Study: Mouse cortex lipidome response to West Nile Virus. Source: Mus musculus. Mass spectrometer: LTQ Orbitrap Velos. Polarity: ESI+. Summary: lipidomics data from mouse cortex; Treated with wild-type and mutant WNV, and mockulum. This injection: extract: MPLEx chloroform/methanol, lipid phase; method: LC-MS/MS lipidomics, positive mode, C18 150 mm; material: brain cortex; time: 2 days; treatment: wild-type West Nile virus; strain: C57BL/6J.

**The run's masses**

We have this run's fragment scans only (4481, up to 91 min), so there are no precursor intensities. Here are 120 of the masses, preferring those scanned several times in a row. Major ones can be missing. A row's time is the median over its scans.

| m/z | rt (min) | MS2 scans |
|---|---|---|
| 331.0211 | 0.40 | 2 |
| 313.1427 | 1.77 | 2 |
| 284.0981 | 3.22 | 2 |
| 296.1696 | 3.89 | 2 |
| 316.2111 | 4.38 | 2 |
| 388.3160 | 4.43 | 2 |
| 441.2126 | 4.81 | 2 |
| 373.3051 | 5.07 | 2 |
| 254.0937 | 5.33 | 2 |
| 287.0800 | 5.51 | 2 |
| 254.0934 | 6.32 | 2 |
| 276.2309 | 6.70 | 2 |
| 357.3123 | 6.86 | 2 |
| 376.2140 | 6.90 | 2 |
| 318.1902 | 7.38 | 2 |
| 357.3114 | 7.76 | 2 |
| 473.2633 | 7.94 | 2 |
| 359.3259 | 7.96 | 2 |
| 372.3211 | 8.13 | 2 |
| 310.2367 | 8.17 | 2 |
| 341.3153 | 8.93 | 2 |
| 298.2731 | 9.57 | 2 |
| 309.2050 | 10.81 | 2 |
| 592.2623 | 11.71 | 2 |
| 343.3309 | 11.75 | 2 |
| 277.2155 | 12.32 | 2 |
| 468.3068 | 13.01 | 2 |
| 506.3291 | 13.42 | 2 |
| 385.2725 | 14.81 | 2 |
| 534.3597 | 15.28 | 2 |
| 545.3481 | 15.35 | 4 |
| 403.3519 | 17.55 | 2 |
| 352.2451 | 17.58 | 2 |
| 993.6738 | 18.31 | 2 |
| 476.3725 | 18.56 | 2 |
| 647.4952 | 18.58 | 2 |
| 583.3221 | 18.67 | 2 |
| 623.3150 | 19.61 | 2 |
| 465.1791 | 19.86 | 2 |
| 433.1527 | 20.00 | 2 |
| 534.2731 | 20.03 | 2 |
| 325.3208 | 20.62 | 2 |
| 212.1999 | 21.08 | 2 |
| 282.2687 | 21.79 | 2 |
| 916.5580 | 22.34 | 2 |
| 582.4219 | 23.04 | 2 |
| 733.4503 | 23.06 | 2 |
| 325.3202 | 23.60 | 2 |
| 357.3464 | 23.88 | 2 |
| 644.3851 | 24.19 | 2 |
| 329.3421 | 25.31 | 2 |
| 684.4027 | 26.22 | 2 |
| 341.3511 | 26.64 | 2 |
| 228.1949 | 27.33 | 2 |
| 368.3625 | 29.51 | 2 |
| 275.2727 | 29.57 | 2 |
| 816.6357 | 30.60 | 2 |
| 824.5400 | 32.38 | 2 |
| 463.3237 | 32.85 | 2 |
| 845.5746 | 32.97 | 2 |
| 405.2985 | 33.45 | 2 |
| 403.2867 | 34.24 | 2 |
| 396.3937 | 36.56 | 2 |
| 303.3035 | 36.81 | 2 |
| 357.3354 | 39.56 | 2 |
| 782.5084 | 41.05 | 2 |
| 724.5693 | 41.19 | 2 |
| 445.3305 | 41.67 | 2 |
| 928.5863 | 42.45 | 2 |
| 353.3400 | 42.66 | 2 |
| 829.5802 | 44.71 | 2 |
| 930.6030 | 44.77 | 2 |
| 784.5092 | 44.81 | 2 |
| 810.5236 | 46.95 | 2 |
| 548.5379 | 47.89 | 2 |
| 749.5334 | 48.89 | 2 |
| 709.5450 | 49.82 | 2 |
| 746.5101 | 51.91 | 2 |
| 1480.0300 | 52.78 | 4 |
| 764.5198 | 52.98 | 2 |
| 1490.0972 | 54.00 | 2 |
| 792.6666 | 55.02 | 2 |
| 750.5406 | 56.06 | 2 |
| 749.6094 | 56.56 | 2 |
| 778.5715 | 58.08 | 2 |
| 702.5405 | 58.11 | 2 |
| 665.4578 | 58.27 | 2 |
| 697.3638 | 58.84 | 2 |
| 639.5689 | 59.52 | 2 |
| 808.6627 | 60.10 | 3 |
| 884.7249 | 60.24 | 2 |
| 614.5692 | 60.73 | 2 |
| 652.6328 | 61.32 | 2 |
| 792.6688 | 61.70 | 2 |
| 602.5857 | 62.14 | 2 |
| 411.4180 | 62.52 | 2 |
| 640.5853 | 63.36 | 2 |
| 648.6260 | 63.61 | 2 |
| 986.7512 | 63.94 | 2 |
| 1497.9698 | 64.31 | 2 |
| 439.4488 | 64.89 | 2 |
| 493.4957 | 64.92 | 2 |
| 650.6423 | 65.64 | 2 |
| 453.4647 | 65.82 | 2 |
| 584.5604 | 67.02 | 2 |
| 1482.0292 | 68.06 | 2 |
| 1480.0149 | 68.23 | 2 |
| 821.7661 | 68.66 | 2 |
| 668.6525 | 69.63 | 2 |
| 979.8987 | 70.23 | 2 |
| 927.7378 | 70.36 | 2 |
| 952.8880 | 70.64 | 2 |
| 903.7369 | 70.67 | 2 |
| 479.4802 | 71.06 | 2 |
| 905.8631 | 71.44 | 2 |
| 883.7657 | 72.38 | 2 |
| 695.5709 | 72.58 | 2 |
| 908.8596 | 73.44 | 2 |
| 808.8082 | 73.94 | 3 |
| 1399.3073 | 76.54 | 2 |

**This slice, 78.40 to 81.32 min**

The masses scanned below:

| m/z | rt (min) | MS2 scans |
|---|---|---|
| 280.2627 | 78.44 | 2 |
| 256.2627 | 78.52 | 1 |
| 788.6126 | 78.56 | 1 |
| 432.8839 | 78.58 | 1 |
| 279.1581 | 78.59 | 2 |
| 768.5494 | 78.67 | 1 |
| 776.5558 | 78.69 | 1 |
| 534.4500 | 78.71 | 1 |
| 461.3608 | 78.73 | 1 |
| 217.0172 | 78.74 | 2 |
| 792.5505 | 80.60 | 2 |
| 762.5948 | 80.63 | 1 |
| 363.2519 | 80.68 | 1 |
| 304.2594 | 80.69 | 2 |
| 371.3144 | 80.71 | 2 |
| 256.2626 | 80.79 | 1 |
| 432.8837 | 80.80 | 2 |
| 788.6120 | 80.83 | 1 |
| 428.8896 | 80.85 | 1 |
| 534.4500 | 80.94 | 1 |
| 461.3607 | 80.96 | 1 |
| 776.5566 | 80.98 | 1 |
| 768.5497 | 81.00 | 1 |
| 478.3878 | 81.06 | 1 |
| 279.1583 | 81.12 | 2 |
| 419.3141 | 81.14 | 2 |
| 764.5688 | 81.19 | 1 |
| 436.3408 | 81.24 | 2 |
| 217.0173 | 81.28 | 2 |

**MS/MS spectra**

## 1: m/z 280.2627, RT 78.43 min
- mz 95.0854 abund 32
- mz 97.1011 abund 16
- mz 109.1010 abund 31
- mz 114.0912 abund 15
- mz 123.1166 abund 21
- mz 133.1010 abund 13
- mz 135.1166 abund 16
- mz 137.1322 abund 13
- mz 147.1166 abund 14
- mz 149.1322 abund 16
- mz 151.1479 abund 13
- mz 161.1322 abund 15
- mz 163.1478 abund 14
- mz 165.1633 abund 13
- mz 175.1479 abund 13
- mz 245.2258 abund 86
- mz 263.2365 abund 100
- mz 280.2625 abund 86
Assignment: Ion C18H34NO+, likely [M+H]+ of C18H33NO; structure open.
Peak formulas, by exact mass:
- 280.2625 = precursor
- 263.2365 = C18H31O+
- 245.2258 = C18H29+
- 165.1633 = C12H21+
- 163.1478 = C12H19+
- 151.1479 = C11H19+
- 149.1322 = C11H17+
- 147.1166 = C11H15+
- 137.1322 = C10H17+
- 135.1166 = C10H15+
- 133.1010 = C10H13+
- 123.1166 = C9H15+
- 114.0912 = C6H12NO+
- 109.1010 = C8H13+
- 97.1011 = C7H13+
- 95.0854 = C7H11+

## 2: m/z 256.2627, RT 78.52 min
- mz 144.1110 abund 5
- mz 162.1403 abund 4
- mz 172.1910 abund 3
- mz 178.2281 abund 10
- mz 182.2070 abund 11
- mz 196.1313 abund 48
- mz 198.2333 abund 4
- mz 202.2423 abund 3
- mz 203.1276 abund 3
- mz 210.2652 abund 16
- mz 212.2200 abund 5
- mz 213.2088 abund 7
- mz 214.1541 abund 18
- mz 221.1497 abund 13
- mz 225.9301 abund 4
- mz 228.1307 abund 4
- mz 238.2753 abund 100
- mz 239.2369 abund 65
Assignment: Ion formula probably C16H34NO+.

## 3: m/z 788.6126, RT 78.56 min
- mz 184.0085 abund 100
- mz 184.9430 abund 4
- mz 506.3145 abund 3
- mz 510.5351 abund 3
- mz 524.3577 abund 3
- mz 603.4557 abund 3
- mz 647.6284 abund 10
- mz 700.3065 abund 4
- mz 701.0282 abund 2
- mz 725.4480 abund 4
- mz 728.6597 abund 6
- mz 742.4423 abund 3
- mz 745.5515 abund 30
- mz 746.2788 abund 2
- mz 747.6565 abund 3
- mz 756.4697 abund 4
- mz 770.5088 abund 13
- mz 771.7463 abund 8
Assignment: Ion formula probably C44H87NO8P+.

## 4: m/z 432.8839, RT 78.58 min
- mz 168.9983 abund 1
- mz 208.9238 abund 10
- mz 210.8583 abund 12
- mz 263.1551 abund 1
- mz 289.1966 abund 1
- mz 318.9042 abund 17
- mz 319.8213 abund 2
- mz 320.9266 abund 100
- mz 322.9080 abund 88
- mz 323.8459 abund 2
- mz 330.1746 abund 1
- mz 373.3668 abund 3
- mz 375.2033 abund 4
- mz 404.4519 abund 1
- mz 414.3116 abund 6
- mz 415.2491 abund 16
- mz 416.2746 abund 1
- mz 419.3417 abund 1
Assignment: Likely inorganic or metal-containing ion. This scan alone may not settle the call.

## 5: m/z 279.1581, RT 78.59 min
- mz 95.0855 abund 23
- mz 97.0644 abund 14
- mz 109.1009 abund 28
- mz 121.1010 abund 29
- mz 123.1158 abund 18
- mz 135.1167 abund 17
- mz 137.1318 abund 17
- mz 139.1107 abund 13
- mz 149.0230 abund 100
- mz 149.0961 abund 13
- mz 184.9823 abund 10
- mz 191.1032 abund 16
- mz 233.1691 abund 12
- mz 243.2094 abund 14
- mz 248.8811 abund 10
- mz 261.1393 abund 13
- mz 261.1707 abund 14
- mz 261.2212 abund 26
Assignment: Ion C16H23O4+, likely [M+H]+ of C16H22O4; structure open. Class: Benzene and substituted derivatives.
Peak formulas, by exact mass:
- 149.0961 = C10H13O+
- 149.0230 = C8H5O3+
- 139.1107 = C9H15O+
- 137.1318 = C10H17+
- 135.1167 = C10H15+
- 123.1158 = C9H15+
- 121.1010 = C9H13+
- 109.1009 = C8H13+
- 97.0644 = C6H9O+
- 95.0855 = C7H11+
Candidates for C16H22O4 [M+H]+, with the chance of each:
- Dibutyl phthalate, CCCCOC(=O)c1ccccc1C(=O)OCCCC: 0.09
- Octyl hydrogen phthalate, CCCCCCCCOC(=O)c1ccccc1C(=O)O: 0.03
- something else: 0.88

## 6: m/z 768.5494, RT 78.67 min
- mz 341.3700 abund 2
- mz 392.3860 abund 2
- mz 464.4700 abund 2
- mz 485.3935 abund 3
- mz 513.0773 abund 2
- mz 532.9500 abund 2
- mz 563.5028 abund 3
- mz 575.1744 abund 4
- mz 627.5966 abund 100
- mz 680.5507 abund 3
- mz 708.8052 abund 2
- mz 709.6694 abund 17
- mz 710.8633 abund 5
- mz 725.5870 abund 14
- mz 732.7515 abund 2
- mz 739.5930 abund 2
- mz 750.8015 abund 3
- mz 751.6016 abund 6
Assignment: Ion formula probably C43H79NO8P+. This scan alone may not settle the call.
Peak formulas, by exact mass:
- 627.5966 = C42H77NO2+•

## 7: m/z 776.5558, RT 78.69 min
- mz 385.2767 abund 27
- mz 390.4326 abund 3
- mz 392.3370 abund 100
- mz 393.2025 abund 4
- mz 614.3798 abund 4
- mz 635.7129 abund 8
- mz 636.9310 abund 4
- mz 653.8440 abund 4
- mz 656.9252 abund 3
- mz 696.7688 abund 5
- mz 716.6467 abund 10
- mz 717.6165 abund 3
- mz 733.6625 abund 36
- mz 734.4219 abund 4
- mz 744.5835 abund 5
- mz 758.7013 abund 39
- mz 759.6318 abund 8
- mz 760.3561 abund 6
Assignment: Ion formula probably C45H79NO7P+.

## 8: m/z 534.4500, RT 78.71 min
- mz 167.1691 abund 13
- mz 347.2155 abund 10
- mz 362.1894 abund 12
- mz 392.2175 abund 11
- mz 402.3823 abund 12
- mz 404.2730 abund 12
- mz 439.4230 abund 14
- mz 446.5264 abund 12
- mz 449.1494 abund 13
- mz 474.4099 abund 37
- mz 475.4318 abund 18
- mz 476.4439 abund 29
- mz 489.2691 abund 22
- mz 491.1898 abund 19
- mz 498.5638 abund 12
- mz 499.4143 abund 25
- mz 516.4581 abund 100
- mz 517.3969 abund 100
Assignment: Ion formula probably C33H60NO4+.

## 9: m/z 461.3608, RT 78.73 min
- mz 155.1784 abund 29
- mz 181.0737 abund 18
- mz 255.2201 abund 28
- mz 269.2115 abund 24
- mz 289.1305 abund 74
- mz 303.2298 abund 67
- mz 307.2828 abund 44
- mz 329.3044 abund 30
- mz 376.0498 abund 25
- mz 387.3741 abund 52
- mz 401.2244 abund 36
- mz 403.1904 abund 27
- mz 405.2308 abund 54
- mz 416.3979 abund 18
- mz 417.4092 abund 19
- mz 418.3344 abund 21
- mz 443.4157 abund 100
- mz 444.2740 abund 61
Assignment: Ion formula probably C29H49O4+.

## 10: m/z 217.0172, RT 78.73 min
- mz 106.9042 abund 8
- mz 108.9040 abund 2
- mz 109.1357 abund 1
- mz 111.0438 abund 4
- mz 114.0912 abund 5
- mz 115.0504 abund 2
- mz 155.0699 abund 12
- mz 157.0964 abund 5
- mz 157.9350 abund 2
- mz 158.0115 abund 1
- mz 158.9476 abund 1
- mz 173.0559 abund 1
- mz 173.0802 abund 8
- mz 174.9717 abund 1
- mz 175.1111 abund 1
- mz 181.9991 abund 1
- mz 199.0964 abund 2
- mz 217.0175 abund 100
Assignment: Small ions: 111.0438 C6H7O2+. Formula: undetermined. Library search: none.

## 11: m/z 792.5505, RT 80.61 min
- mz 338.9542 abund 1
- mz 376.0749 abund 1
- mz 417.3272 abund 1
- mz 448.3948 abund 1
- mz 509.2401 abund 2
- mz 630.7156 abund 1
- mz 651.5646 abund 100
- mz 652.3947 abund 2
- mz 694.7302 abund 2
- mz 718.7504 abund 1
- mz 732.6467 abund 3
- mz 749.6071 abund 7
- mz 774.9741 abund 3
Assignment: The ion is C45H79NO8P+. Class: Glycerophospholipids. This scan alone may not settle the call.

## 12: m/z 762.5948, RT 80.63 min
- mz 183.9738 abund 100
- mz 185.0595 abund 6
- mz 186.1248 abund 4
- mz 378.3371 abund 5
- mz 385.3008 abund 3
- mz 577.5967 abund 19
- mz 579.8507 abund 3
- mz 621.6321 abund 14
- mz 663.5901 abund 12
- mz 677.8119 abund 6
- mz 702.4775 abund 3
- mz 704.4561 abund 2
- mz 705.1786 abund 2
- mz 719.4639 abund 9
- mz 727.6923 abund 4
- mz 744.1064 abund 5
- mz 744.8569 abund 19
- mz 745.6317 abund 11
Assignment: Ion formula probably C42H85NO8P+. This scan alone may not settle the call. Much of the strong signal is not assigned to this ion.

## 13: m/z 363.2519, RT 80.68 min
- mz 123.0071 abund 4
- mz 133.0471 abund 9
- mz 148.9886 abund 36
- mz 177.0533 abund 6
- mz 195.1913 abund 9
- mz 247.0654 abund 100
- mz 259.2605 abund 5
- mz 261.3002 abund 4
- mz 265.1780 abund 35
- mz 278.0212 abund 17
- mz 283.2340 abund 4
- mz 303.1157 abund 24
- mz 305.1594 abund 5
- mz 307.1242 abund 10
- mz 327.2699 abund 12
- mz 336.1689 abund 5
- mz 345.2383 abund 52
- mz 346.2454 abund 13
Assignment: Ion formula probably C22H35O4+. Much of the strong signal is not assigned to this ion.

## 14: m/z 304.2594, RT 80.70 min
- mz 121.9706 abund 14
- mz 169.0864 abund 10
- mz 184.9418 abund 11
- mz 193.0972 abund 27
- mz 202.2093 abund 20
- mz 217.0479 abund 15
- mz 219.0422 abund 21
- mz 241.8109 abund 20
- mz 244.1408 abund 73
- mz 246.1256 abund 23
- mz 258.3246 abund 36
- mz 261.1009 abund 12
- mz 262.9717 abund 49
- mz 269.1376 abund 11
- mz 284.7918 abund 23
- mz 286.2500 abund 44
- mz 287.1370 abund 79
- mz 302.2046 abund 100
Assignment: The ion is C18H35NNaO+. Another ion of the same compound would help confirm this. Much of the strong signal is not assigned to this ion.

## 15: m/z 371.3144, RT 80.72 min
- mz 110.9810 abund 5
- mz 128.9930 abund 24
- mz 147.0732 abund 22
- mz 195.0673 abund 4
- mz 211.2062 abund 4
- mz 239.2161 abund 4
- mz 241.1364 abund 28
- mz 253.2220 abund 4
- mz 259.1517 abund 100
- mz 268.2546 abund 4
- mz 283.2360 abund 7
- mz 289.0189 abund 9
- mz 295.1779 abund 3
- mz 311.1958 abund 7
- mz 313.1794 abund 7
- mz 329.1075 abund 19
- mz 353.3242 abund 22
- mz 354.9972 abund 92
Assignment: The ion is C22H43O4+. This scan alone may not settle the call. Much of the strong signal is not assigned to this ion.

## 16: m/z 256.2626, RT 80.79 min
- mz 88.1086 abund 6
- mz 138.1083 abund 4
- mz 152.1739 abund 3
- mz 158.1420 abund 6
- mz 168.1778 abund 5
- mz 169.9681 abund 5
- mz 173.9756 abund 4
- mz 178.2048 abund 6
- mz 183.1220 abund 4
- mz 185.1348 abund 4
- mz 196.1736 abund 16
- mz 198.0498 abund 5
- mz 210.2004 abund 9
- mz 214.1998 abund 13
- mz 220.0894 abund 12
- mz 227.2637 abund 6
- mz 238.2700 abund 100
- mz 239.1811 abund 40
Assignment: Ion formula probably C16H34NO+. This scan alone may not settle the call.

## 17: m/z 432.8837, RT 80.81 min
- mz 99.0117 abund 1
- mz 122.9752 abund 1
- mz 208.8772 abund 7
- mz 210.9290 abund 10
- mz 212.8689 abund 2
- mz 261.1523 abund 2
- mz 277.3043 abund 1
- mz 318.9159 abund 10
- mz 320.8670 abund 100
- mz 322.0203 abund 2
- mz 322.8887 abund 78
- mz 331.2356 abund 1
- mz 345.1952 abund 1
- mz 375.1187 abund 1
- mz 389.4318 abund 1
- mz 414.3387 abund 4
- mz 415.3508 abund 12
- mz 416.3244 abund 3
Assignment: Likely inorganic or metal-containing ion. This scan alone may not settle the call.

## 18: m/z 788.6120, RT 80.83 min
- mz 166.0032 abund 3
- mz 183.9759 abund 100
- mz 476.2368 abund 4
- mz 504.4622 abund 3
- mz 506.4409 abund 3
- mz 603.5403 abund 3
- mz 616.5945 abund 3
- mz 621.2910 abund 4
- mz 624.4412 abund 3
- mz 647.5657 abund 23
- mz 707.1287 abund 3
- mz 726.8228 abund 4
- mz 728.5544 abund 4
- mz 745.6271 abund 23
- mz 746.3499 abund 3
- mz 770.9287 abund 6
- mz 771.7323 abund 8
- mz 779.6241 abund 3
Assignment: Tentatively the lipid PA 41:2 (C44H83O8P, [M+NH4]+). This scan alone may not settle the call.
Peak formulas, by exact mass:
- 728.5544 = C41H79NO7P+

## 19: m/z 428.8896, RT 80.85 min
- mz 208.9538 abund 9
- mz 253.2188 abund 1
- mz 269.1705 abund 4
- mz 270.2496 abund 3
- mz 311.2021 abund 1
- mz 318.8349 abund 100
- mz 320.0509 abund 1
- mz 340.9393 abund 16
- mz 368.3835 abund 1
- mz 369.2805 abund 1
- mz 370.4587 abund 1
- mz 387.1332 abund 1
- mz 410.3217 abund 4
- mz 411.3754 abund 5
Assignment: The ion is C9H16Cl6O4P+. This scan alone may not settle the call.

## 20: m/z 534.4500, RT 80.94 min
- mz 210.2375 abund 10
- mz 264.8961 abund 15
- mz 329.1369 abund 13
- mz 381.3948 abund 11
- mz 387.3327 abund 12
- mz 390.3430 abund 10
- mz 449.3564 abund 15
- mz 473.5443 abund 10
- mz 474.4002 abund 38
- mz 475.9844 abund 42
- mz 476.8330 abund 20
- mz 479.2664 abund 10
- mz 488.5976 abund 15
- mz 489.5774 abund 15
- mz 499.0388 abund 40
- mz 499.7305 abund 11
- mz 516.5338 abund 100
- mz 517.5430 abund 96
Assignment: Ion formula probably C33H60NO4+. This scan alone may not settle the call. Much of the strong signal is not assigned to this ion.

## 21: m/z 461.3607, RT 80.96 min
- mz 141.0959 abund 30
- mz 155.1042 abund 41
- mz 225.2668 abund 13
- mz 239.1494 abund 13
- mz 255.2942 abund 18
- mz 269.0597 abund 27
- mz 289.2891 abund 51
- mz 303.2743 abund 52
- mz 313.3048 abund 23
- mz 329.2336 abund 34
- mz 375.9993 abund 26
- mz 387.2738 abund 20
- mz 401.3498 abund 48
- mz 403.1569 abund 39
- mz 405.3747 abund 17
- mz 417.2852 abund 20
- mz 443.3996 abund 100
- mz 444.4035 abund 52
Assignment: Ion formula probably C29H49O4+.

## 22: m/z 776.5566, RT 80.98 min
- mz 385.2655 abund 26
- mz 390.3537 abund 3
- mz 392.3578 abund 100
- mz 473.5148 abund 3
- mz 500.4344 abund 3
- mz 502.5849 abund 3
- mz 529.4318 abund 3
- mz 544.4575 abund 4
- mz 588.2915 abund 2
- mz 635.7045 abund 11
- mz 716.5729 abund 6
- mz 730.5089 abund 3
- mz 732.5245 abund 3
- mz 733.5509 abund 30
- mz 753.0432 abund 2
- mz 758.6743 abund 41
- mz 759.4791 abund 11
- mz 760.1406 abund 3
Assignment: Ion formula probably C45H79NO7P+. Class: Glycerophospholipids.
Peak formulas, by exact mass:
- 733.5509 = C44H78O6P+

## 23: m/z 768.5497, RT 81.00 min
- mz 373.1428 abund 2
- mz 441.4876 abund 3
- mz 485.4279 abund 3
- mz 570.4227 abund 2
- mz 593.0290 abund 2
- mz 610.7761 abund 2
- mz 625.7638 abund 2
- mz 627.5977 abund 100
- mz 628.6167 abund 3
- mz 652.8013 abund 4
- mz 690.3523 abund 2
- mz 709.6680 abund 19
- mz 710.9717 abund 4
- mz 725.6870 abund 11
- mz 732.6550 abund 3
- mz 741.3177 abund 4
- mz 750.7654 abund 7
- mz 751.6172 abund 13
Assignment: Ion formula probably C43H79NO8P+.

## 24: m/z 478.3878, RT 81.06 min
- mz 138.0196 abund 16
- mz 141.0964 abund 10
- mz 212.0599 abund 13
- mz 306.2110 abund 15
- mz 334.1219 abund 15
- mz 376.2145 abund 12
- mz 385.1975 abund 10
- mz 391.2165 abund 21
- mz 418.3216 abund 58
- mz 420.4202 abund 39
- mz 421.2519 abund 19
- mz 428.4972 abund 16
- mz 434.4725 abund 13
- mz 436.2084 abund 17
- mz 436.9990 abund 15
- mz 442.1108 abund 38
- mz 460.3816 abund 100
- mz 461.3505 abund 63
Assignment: Ion formula probably C29H52NO4+.

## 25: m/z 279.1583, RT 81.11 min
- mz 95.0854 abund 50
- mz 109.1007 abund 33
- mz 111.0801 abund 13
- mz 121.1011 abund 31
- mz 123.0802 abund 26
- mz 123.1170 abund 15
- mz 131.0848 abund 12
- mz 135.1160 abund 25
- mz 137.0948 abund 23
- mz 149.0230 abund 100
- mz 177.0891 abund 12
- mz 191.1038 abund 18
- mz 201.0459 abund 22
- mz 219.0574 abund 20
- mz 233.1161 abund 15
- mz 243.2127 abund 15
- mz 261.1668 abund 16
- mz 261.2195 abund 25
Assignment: Ion C16H23O4+, likely [M+H]+ of C16H22O4; structure open. Class: Benzene and substituted derivatives.
Peak formulas, by exact mass:
- 233.1161 = C14H17O3+
- 149.0230 = C8H5O3+
- 135.1160 = C10H15+
- 131.0848 = C10H11+
- 123.1170 = C9H15+
- 123.0802 = C8H11O+
- 121.1011 = C9H13+
- 111.0801 = C7H11O+
- 109.1007 = C8H13+
- 95.0854 = C7H11+

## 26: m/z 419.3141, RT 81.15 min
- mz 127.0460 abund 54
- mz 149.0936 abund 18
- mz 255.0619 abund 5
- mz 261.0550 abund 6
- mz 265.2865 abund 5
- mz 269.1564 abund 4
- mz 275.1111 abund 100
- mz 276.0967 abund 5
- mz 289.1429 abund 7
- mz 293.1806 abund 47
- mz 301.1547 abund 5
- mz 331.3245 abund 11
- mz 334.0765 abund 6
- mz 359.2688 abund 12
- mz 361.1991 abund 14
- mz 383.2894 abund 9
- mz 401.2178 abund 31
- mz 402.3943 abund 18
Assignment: Ion formula probably C26H43O4+. This scan alone may not settle the call. Much of the strong signal is not assigned to this ion.

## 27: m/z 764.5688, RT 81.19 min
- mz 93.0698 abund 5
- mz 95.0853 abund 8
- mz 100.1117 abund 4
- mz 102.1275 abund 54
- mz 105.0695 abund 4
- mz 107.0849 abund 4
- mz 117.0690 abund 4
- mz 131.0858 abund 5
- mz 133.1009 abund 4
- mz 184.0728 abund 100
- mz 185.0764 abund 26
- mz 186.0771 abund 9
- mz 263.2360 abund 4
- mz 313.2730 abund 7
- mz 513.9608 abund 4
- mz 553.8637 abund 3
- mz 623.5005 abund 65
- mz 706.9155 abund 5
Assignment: Small ions: 131.0858 C10H11+, 102.1275 C6H16N+, 95.0853 C7H11+. Formula: undetermined. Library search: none.

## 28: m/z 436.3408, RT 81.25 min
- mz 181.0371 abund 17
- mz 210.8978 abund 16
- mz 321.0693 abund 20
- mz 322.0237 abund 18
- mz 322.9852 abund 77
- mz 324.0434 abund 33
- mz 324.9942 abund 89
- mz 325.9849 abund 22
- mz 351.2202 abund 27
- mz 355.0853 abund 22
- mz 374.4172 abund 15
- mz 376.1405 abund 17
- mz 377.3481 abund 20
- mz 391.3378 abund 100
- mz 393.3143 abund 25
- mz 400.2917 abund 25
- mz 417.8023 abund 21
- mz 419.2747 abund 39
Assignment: Ion formula probably C26H46NO4+. Much of the strong signal is not assigned to this ion.

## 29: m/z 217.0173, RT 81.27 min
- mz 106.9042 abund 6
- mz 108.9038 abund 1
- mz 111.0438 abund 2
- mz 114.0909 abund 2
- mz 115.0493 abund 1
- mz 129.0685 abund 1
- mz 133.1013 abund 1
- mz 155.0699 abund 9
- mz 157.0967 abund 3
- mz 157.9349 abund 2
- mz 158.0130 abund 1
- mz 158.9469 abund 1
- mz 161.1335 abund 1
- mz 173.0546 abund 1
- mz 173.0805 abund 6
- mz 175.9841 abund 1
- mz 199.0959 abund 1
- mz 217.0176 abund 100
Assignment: Small ions: 111.0438 C6H7O2+. Formula: undetermined. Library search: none.

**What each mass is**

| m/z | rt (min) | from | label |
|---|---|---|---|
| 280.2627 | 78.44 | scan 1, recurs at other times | probably C18H33NO [M+H]+ (perhaps background, or a peak's tail) |
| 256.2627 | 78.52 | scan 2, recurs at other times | tentatively C16H34NO+ (perhaps background, or a peak's tail) |
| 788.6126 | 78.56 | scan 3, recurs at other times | tentatively C44H87NO8P+ (perhaps background, or a peak's tail) |
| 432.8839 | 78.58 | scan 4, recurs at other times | probably an inorganic or metal-containing ion (perhaps background, or a peak's tail) |
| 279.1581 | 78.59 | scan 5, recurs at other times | probably C16H22O4 [M+H]+ (perhaps background, or a peak's tail) |
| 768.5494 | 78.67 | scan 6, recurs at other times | tentatively C43H79NO8P+ (perhaps background, or a peak's tail) |
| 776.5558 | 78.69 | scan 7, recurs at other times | tentatively C45H79NO7P+ (perhaps background, or a peak's tail) |
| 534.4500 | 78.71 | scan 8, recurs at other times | tentatively C33H60NO4+ (perhaps background, or a peak's tail) |
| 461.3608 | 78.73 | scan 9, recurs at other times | tentatively C29H49O4+ (perhaps background, or a peak's tail) |
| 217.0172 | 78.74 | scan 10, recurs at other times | unassigned (perhaps background, or a peak's tail) |
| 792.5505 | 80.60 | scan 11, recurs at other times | probably C45H79NO8P+ (perhaps background, or a peak's tail) |
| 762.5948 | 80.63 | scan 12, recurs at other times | tentatively C42H85NO8P+ (the spectrum may be mixed) (perhaps background, or a peak's tail) |
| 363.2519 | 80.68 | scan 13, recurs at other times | tentatively C22H35O4+ (the spectrum may be mixed) (perhaps background, or a peak's tail) |
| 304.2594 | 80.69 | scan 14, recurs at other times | probably C18H35NNaO+ (the spectrum may be mixed) (perhaps background, or a peak's tail) |
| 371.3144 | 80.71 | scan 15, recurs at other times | probably C22H43O4+ (the spectrum may be mixed) (perhaps background, or a peak's tail) |
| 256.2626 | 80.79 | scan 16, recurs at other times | tentatively C16H34NO+ (perhaps background, or a peak's tail) |
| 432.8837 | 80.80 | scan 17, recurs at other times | probably an inorganic or metal-containing ion (perhaps background, or a peak's tail) |
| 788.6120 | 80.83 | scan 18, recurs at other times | tentatively PA 41:2, C44H83O8P [M+NH4]+ (perhaps background, or a peak's tail) |
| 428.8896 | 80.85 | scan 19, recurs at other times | probably C9H16Cl6O4P+ (perhaps background, or a peak's tail) |
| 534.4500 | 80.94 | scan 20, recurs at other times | tentatively C33H60NO4+ (the spectrum may be mixed) (perhaps background, or a peak's tail) |
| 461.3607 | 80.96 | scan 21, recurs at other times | tentatively C29H49O4+ (perhaps background, or a peak's tail) |
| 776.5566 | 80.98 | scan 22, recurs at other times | tentatively C45H79NO7P+ (perhaps background, or a peak's tail) |
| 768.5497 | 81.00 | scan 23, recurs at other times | tentatively C43H79NO8P+ (perhaps background, or a peak's tail) |
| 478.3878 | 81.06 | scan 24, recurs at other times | tentatively C29H52NO4+ (perhaps background, or a peak's tail) |
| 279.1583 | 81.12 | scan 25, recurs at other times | probably C16H22O4 [M+H]+ (perhaps background, or a peak's tail) |
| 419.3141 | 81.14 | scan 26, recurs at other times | tentatively C26H43O4+ (the spectrum may be mixed) (perhaps background, or a peak's tail) |
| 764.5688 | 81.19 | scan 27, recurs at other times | unassigned (perhaps background, or a peak's tail) |
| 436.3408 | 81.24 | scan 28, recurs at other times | tentatively C26H46NO4+ (the spectrum may be mixed) (perhaps background, or a peak's tail) |
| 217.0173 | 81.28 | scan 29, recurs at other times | unassigned (perhaps background, or a peak's tail) |